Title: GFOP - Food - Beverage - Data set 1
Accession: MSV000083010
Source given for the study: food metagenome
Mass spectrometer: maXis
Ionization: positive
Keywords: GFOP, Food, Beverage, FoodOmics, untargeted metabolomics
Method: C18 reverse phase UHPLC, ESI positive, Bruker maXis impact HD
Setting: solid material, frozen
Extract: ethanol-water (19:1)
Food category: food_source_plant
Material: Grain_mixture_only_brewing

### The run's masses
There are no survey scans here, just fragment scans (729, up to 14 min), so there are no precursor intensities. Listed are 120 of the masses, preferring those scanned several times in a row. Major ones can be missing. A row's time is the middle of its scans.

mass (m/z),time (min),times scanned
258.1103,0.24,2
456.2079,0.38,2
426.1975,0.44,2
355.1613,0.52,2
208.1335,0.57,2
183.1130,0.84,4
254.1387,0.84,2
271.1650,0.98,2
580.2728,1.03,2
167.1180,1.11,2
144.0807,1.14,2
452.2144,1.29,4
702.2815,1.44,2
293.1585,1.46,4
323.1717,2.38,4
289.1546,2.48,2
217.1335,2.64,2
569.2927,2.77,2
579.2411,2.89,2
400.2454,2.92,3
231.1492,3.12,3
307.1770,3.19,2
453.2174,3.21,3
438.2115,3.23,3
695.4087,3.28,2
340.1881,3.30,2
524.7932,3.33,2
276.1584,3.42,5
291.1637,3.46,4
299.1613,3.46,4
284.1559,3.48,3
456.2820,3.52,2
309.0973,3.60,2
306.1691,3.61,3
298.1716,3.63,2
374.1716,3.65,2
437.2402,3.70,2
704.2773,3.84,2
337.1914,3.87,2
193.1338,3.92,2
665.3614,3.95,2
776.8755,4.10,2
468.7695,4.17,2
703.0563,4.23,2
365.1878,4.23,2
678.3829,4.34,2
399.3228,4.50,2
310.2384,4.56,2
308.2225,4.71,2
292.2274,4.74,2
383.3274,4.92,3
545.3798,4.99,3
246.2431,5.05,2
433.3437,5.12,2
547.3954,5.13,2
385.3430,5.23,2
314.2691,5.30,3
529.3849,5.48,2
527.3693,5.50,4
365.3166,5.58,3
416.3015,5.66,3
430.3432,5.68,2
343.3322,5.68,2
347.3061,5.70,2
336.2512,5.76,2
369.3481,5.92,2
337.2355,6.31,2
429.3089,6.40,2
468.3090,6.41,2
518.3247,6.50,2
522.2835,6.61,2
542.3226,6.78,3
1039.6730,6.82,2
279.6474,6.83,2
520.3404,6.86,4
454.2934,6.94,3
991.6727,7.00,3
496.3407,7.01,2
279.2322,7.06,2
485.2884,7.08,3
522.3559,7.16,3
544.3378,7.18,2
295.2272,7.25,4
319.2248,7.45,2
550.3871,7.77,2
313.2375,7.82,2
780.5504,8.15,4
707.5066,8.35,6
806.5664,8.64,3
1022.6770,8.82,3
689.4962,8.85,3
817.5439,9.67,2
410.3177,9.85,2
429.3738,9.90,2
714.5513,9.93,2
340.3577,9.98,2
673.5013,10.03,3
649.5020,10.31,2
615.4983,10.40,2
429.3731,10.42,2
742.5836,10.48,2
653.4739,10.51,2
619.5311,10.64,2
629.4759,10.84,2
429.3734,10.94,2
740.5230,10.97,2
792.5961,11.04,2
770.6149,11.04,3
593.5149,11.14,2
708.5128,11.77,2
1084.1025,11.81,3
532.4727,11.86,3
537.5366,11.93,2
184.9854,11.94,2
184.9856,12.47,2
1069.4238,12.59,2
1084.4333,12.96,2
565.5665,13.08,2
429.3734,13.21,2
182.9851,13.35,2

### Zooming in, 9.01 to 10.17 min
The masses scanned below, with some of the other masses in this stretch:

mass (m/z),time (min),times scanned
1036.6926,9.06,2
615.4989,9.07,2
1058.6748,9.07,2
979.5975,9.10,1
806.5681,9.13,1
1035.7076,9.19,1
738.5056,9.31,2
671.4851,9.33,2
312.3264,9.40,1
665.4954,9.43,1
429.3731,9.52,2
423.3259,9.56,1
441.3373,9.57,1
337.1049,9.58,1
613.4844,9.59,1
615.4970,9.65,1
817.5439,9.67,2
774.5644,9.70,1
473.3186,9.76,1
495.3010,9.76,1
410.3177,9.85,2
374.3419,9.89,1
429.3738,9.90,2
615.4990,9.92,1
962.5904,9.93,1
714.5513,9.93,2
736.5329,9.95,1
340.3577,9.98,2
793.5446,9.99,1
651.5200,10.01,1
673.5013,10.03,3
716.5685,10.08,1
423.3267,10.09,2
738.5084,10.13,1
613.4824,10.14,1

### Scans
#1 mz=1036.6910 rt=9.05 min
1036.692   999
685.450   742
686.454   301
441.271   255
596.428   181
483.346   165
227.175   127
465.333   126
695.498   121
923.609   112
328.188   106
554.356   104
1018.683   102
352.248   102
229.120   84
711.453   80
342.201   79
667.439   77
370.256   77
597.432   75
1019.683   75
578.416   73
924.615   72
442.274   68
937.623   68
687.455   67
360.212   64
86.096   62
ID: Ion C53H94N7O13+, likely [M+H]+ of C53H93N7O13; structure open. A better scan would help confirm this. (p = 0.92).
Chance of each structure for C53H93N7O13 [M+H]+:
  Surfactin C, CC(C)CCCCCCCCCC1CC(O)=NC(CCC(=O)O)C(O)=NC(CC(C)C)C(O)=NC(CC(C)C)C(O)=NC(C(C)C)C(O)=NC(CC(=O)O)C(O)=NC(CC(C)C)C(O)=NC(CC(C)C)C(=O)O1, p=0.10
  CCCCCCCCCCCCC1CC(=O)NC(CCC(=O)O)C(=O)NC(CC(C)C)C(=O)NC(CC(C)C)C(=O)NC(C(C)C)C(=O)NC(CC(=O)O)C(=O)NC(CC(C)C)C(=O)NC(CC(C)C)C(=O)O1, p=0.10
  CCC(C)CCCCCCCCC1CC(O)=NC(CCC(=O)O)C(O)=NC(CC(C)C)C(O)=NC(CC(C)C)C(O)=NC(C(C)C)C(O)=NC(CC(=O)O)C(O)=NC(CC(C)C)C(O)=NC(CC(C)C)C(=O)O1, p=0.06
  CC(C)CCCCCCCCCCC1OC(=O)C(CC(C)C)NC(=O)C(CC(C)C)NC(=O)C(CC(=O)O)NC(=O)C(C(C)C)NC(=O)C(CC(C)C)NC(=O)C(CC(C)C)NC(=O)C(CCC(=O)O)NC1=O, p=0.03
  something else, p=0.71
Peaks:
  86.096 = C5H12N+
  229.120 = C11H13N6+
  352.248 = C20H34NO4+
  937.623 = C48H85N6O12+ (loss of C5H9NO)
  1018.683 = C53H92N7O12+ (loss of H2O)
  1036.692 = precursor

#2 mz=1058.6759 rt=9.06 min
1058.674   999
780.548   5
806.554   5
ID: Appears at about the same time as scan 1, and together they fit one molecule, C53H93N7O13, as [M+H]+ there and [M+Na]+ here. [M+Na]+ of C53H93N7O13; a weak lead is [Ile7]-surfactin, CCC(C)C1NC(=O)C(CC(C)C)NC(=O)C(CC(=O)O)NC(=O)C(C(C)C)NC(=O)C(CC(C)C)NC(=O)C(CC(C)C)NC(=O)C(CCC(=O)O)NC(=O)CC(CCCCCCCCCC(C)C)OC1=O or something close to it. This ion alone may not settle the call. (p = 0.52)

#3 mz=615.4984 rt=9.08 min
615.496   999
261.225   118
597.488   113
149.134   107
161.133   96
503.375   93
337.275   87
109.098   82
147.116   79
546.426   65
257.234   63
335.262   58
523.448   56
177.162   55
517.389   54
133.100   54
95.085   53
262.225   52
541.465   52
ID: The ion is C39H67O5+.

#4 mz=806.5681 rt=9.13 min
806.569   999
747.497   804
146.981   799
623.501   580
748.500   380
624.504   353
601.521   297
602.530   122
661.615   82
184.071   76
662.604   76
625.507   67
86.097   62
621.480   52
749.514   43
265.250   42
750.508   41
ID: Tentative composition C44H82NNaO8P+. (p = 0.74). Class: Glycerophospholipids.
Peaks:
  86.097 = C5H12N+
  146.981 = C2H5NaO4P+
  265.250 = C16H34NaO+
  601.521 = C39H69O4+
  661.615 = C43H81O4+
  747.497 = C41H73NaO8P+ (loss of C3H9N)
  806.569 = precursor

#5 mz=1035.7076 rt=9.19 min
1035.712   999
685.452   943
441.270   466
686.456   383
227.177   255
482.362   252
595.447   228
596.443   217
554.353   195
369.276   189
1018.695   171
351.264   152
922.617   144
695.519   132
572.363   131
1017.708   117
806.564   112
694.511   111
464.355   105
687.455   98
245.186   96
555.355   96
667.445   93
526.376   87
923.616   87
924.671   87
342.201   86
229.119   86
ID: [M+H]+ of C53H94N8O12; a weak lead is Halobacillin, CCCCCCCCCCCCC1CC(=O)NC(CCC(N)=O)C(=O)NC(CC(C)C)C(=O)NC(CC(C)C)C(=O)NC(C(C)C)C(=O)NC(CC(=O)O)C(=O)NC(CC(C)C)C(=O)NC(C(C)CC)C(=O)O1 or something close to it. (p = 0.52).
Peaks:
  245.186 = C12H25N2O3+
  351.264 = C20H35N2O3+
  596.443 = C36H58N3O4+
  922.617 = C51H82N6O9+•
  1035.712 = precursor

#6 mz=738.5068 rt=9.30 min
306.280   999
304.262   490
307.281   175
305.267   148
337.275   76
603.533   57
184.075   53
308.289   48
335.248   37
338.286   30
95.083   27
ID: Ion C41H73NO8P+, likely [M+H]+ of C41H72NO8P; structure open. (p = 0.80).
Peaks:
  184.075 = C12H10NO+
  306.280 = C20H36NO+
  337.275 = C21H37O3+

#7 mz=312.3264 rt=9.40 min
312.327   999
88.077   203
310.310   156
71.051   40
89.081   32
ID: The ion is C20H42NO+. A better scan would help confirm this.

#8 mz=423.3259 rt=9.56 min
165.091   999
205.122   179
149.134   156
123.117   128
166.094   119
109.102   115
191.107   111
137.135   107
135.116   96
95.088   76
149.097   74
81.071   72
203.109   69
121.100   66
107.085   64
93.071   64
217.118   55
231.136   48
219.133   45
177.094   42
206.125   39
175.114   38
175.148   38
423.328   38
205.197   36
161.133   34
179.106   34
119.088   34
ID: Tentative composition C29H43O2+. A better scan would help confirm this. (p = 0.88).
Chance of each structure:
  Vatiquinone, CC(C)=CCCC(C)=CCCC(C)=CCCC(C)(O)CCC1=C(C)C(=O)C(C)=C(C)C1=O as [M+H-H2O]+, p=0.20
  CC(C)=CCCC(C)=CC=CC(C)=CCCC1(C)CCc2c(C)c(O)c(C)c(C)c2O1 as [M+H]+, p=0.14
  something else, p=0.66
Peaks:
  81.071 = C6H9+
  93.071 = C7H9+
  107.085 = C8H11+
  109.102 = C8H13+
  123.117 = C9H15+
  165.091 = C10H13O2+
  191.107 = C12H15O2+
  205.122 = C13H17O2+
  423.328 = precursor

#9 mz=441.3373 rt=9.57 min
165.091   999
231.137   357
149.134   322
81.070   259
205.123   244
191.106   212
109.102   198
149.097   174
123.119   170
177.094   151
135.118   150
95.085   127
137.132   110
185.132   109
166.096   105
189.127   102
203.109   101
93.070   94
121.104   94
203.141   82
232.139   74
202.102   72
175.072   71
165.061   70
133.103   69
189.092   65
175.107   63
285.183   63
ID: Ion C29H45O3+, likely [M+H]+ of C29H44O3; structure open. (p = 0.70).
Chance of each structure for C29H44O3 [M+H]+:
  Vatiquinone, CC(C)=CCCC(C)=CCCC(C)=CCCC(C)(O)CCC1=C(C)C(=O)C(C)=C(C)C1=O, p=0.47
  13'-hydroxy-alpha-tocotrienol, CC(=CCCC(C)=CCCC(C)=CCCC1(C)CCc2c(C)c(O)c(C)c(C)c2O1)CO, p=0.08
  CC(C)=CCCC(C)=CCCC(C)=CCCC1(C)CCc2c(CO)c(O)c(C)c(C)c2O1, p=0.05
  something else, p=0.40
Peaks:
  81.070 = C6H9+
  93.070 = C7H9+
  95.085 = C7H11+
  137.132 = C10H17+
  149.097 = C10H13O+
  165.091 = C10H13O2+
  185.132 = C14H17+
  189.092 = C12H13O2+
  189.127 = C13H17O+
  191.106 = C12H15O2+
  205.123 = C13H17O2+
  231.137 = C15H19O2+

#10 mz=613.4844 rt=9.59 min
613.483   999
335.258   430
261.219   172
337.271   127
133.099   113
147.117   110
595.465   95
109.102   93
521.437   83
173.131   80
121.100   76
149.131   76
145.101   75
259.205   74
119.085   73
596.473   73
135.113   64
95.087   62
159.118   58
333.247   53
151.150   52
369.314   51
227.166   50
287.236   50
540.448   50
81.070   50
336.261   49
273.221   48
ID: The ion is C39H65O5+. A better scan would help confirm this.

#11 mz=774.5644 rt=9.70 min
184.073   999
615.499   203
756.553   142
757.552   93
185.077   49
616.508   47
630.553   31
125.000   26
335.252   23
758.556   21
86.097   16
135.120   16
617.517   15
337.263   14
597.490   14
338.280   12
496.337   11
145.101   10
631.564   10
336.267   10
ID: A weak lead: PC 34:2;O, C42H80NO9P, [M+H]+. (p = 0.80).
Peaks:
  184.073 = C5H15NO4P+
  615.499 = C39H67O5+
  616.508 = C35H71NO5P+
  756.553 = C42H79NO8P+ (loss of H2O)

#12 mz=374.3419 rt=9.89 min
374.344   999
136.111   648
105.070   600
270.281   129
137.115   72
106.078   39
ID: The ion is C25H44NO+. A better scan would help confirm this.

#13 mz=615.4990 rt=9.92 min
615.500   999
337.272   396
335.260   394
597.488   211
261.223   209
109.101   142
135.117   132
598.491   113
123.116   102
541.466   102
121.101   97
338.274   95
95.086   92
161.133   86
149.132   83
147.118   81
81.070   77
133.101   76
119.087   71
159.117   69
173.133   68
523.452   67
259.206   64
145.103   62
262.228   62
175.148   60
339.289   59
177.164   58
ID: The ion is C39H67O5+. (p = 1.00).
Peaks:
  81.070 = C6H9+
  95.086 = C7H11+
  109.101 = C8H13+
  121.101 = C9H13+
  123.116 = C9H15+
  133.101 = C10H13+
  135.117 = C10H15+
  147.118 = C11H15+
  149.132 = C11H17+
  159.117 = C12H15+
  161.133 = C12H17+
  173.133 = C13H17+
  175.148 = C13H19+
  177.164 = C13H21+
  259.206 = C18H27O+
  261.223 = C18H29O+
  335.260 = C21H35O3+
  339.289 = C21H39O3+
  523.452 = C36H59O2+ (loss of C3H8O3)
  597.488 = C39H65O4+ (loss of H2O)
  615.500 = precursor

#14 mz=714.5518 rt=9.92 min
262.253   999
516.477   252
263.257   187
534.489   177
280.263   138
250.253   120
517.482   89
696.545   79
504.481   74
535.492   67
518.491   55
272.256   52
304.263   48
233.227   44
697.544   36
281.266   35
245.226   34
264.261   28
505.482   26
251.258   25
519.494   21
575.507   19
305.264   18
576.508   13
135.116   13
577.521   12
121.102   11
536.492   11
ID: A weak lead: HexCer 34:2;O3, C40H75NO9, [M+H]+. (p = 0.53).
Peaks:
  233.227 = C17H29+
  250.253 = C17H32N+
  262.253 = C18H32N+
  280.263 = C18H34NO+
  304.263 = C20H34NO+
  516.477 = C34H62NO2+
  534.489 = C34H64NO3+

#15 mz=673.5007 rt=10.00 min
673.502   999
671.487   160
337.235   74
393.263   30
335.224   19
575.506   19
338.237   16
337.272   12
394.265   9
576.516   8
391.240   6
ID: Tentative composition C39H70NaO7+.

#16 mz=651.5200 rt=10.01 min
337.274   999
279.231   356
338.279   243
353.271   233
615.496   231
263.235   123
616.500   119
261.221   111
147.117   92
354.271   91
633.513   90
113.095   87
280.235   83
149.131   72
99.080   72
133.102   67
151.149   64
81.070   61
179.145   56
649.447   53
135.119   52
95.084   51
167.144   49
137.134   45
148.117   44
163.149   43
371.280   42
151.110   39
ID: Tentative composition C39H71O7+.

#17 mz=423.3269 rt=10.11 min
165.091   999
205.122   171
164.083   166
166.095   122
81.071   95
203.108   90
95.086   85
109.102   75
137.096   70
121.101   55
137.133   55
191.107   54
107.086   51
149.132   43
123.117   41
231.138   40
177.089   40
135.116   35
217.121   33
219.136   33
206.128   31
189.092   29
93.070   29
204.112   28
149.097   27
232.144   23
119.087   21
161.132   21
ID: Tentative composition C29H43O2+. (p = 0.69). Class: Prenol lipids.
Chance of each structure:
  Vatiquinone, CC(C)=CCCC(C)=CCCC(C)=CCCC(C)(O)CCC1=C(C)C(=O)C(C)=C(C)C1=O as [M+H-H2O]+, p=0.07
  CC(C=CC1C(C)CCCC1(C)C)=CC=CC1(C)CCc2c(C)c(O)c(C)c(C)c2O1 as [M+H]+, p=0.06
  CC(C)=CCCC(C)=CCCC(C)=CC=CC1(C)CCc2c(C)c(O)c(C)c(C)c2O1 as [M+H]+ (in silico), p=0.04
  something else, p=0.83
Peaks:
  81.071 = C6H9+
  95.086 = C7H11+
  107.086 = C8H11+
  109.102 = C8H13+
  121.101 = C9H13+
  123.117 = C9H15+
  137.096 = C9H13O+
  137.133 = C10H17+
  149.132 = C11H17+
  164.083 = C10H12O2+•
  165.091 = C10H13O2+
  191.107 = C12H15O2+
  205.122 = C13H17O2+
  231.138 = C15H19O2+

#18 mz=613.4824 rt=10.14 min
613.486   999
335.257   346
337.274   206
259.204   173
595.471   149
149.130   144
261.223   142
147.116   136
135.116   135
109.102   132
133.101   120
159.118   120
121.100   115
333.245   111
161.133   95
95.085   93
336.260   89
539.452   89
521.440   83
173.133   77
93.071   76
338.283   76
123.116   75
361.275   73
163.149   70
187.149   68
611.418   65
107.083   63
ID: The ion is C39H65O5+.

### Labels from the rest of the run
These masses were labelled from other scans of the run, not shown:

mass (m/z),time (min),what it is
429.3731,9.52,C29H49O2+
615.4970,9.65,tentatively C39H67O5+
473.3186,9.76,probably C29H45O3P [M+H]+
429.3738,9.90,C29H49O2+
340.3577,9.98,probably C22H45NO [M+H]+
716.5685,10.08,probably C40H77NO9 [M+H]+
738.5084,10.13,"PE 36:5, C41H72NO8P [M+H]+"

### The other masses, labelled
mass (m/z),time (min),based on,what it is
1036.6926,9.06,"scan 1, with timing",probably [M+H]+ of the molecule that gives 1058.6748 (tentatively [Ile7]-surfactin or an isomer)
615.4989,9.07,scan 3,probably C39H67O5+
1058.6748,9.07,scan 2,"tentatively [Ile7]-surfactin or an isomer, C53H93N7O13 [M+Na]+"
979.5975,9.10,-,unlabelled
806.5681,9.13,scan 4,tentatively C44H82NNaO8P+
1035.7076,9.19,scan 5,"tentatively Halobacillin or an isomer, C53H94N8O12 [M+H]+"
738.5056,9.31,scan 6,probably C41H72NO8P [M+H]+
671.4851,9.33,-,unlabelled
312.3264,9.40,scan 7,probably C20H42NO+
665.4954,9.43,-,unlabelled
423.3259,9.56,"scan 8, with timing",probably [M+H-H2O]+ of the molecule that gives 441.3373 (C29H44O3)
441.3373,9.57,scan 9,probably C29H44O3 [M+H]+
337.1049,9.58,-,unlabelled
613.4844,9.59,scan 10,probably C39H65O5+
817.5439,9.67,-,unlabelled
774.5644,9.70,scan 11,"tentatively PC 34:2;O, C42H80NO9P [M+H]+"
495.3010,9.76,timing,probably [M+Na]+ of the molecule that gives 473.3186 (C29H45O3P)
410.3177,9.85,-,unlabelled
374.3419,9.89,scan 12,probably C25H44NO+
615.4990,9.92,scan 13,C39H67O5+
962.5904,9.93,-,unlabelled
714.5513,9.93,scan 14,"tentatively HexCer 34:2;O3, C40H75NO9 [M+H]+"
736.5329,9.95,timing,probably [M+Na]+ of the molecule that gives 714.5513 (tentatively HexCer 34:2;O3)
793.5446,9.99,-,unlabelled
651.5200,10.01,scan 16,tentatively C39H71O7+
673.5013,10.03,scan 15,tentatively C39H70NaO7+
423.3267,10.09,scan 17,tentatively C29H43O2+
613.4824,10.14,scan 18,probably C39H65O5+

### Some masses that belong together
- At 9.07 min, 2 masses probably come from one molecule, tentatively [Ile7]-surfactin or an isomer (C53H93N7O13): 1058.6748 [M+Na]+ and 1036.6926 [M+H]+.
- At 9.57 min, 2 masses probably come from one molecule, C29H44O3: 441.3373 [M+H]+ and 423.3259 [M+H-H2O]+.
- At 9.76 min, 2 masses probably come from one molecule, C29H45O3P: 473.3186 [M+H]+ and 495.3010 [M+Na]+.
- At 9.93 min, 2 masses probably come from one molecule, tentatively HexCer 34:2;O3 (C40H75NO9): 714.5513 [M+H]+ and 736.5329 [M+Na]+.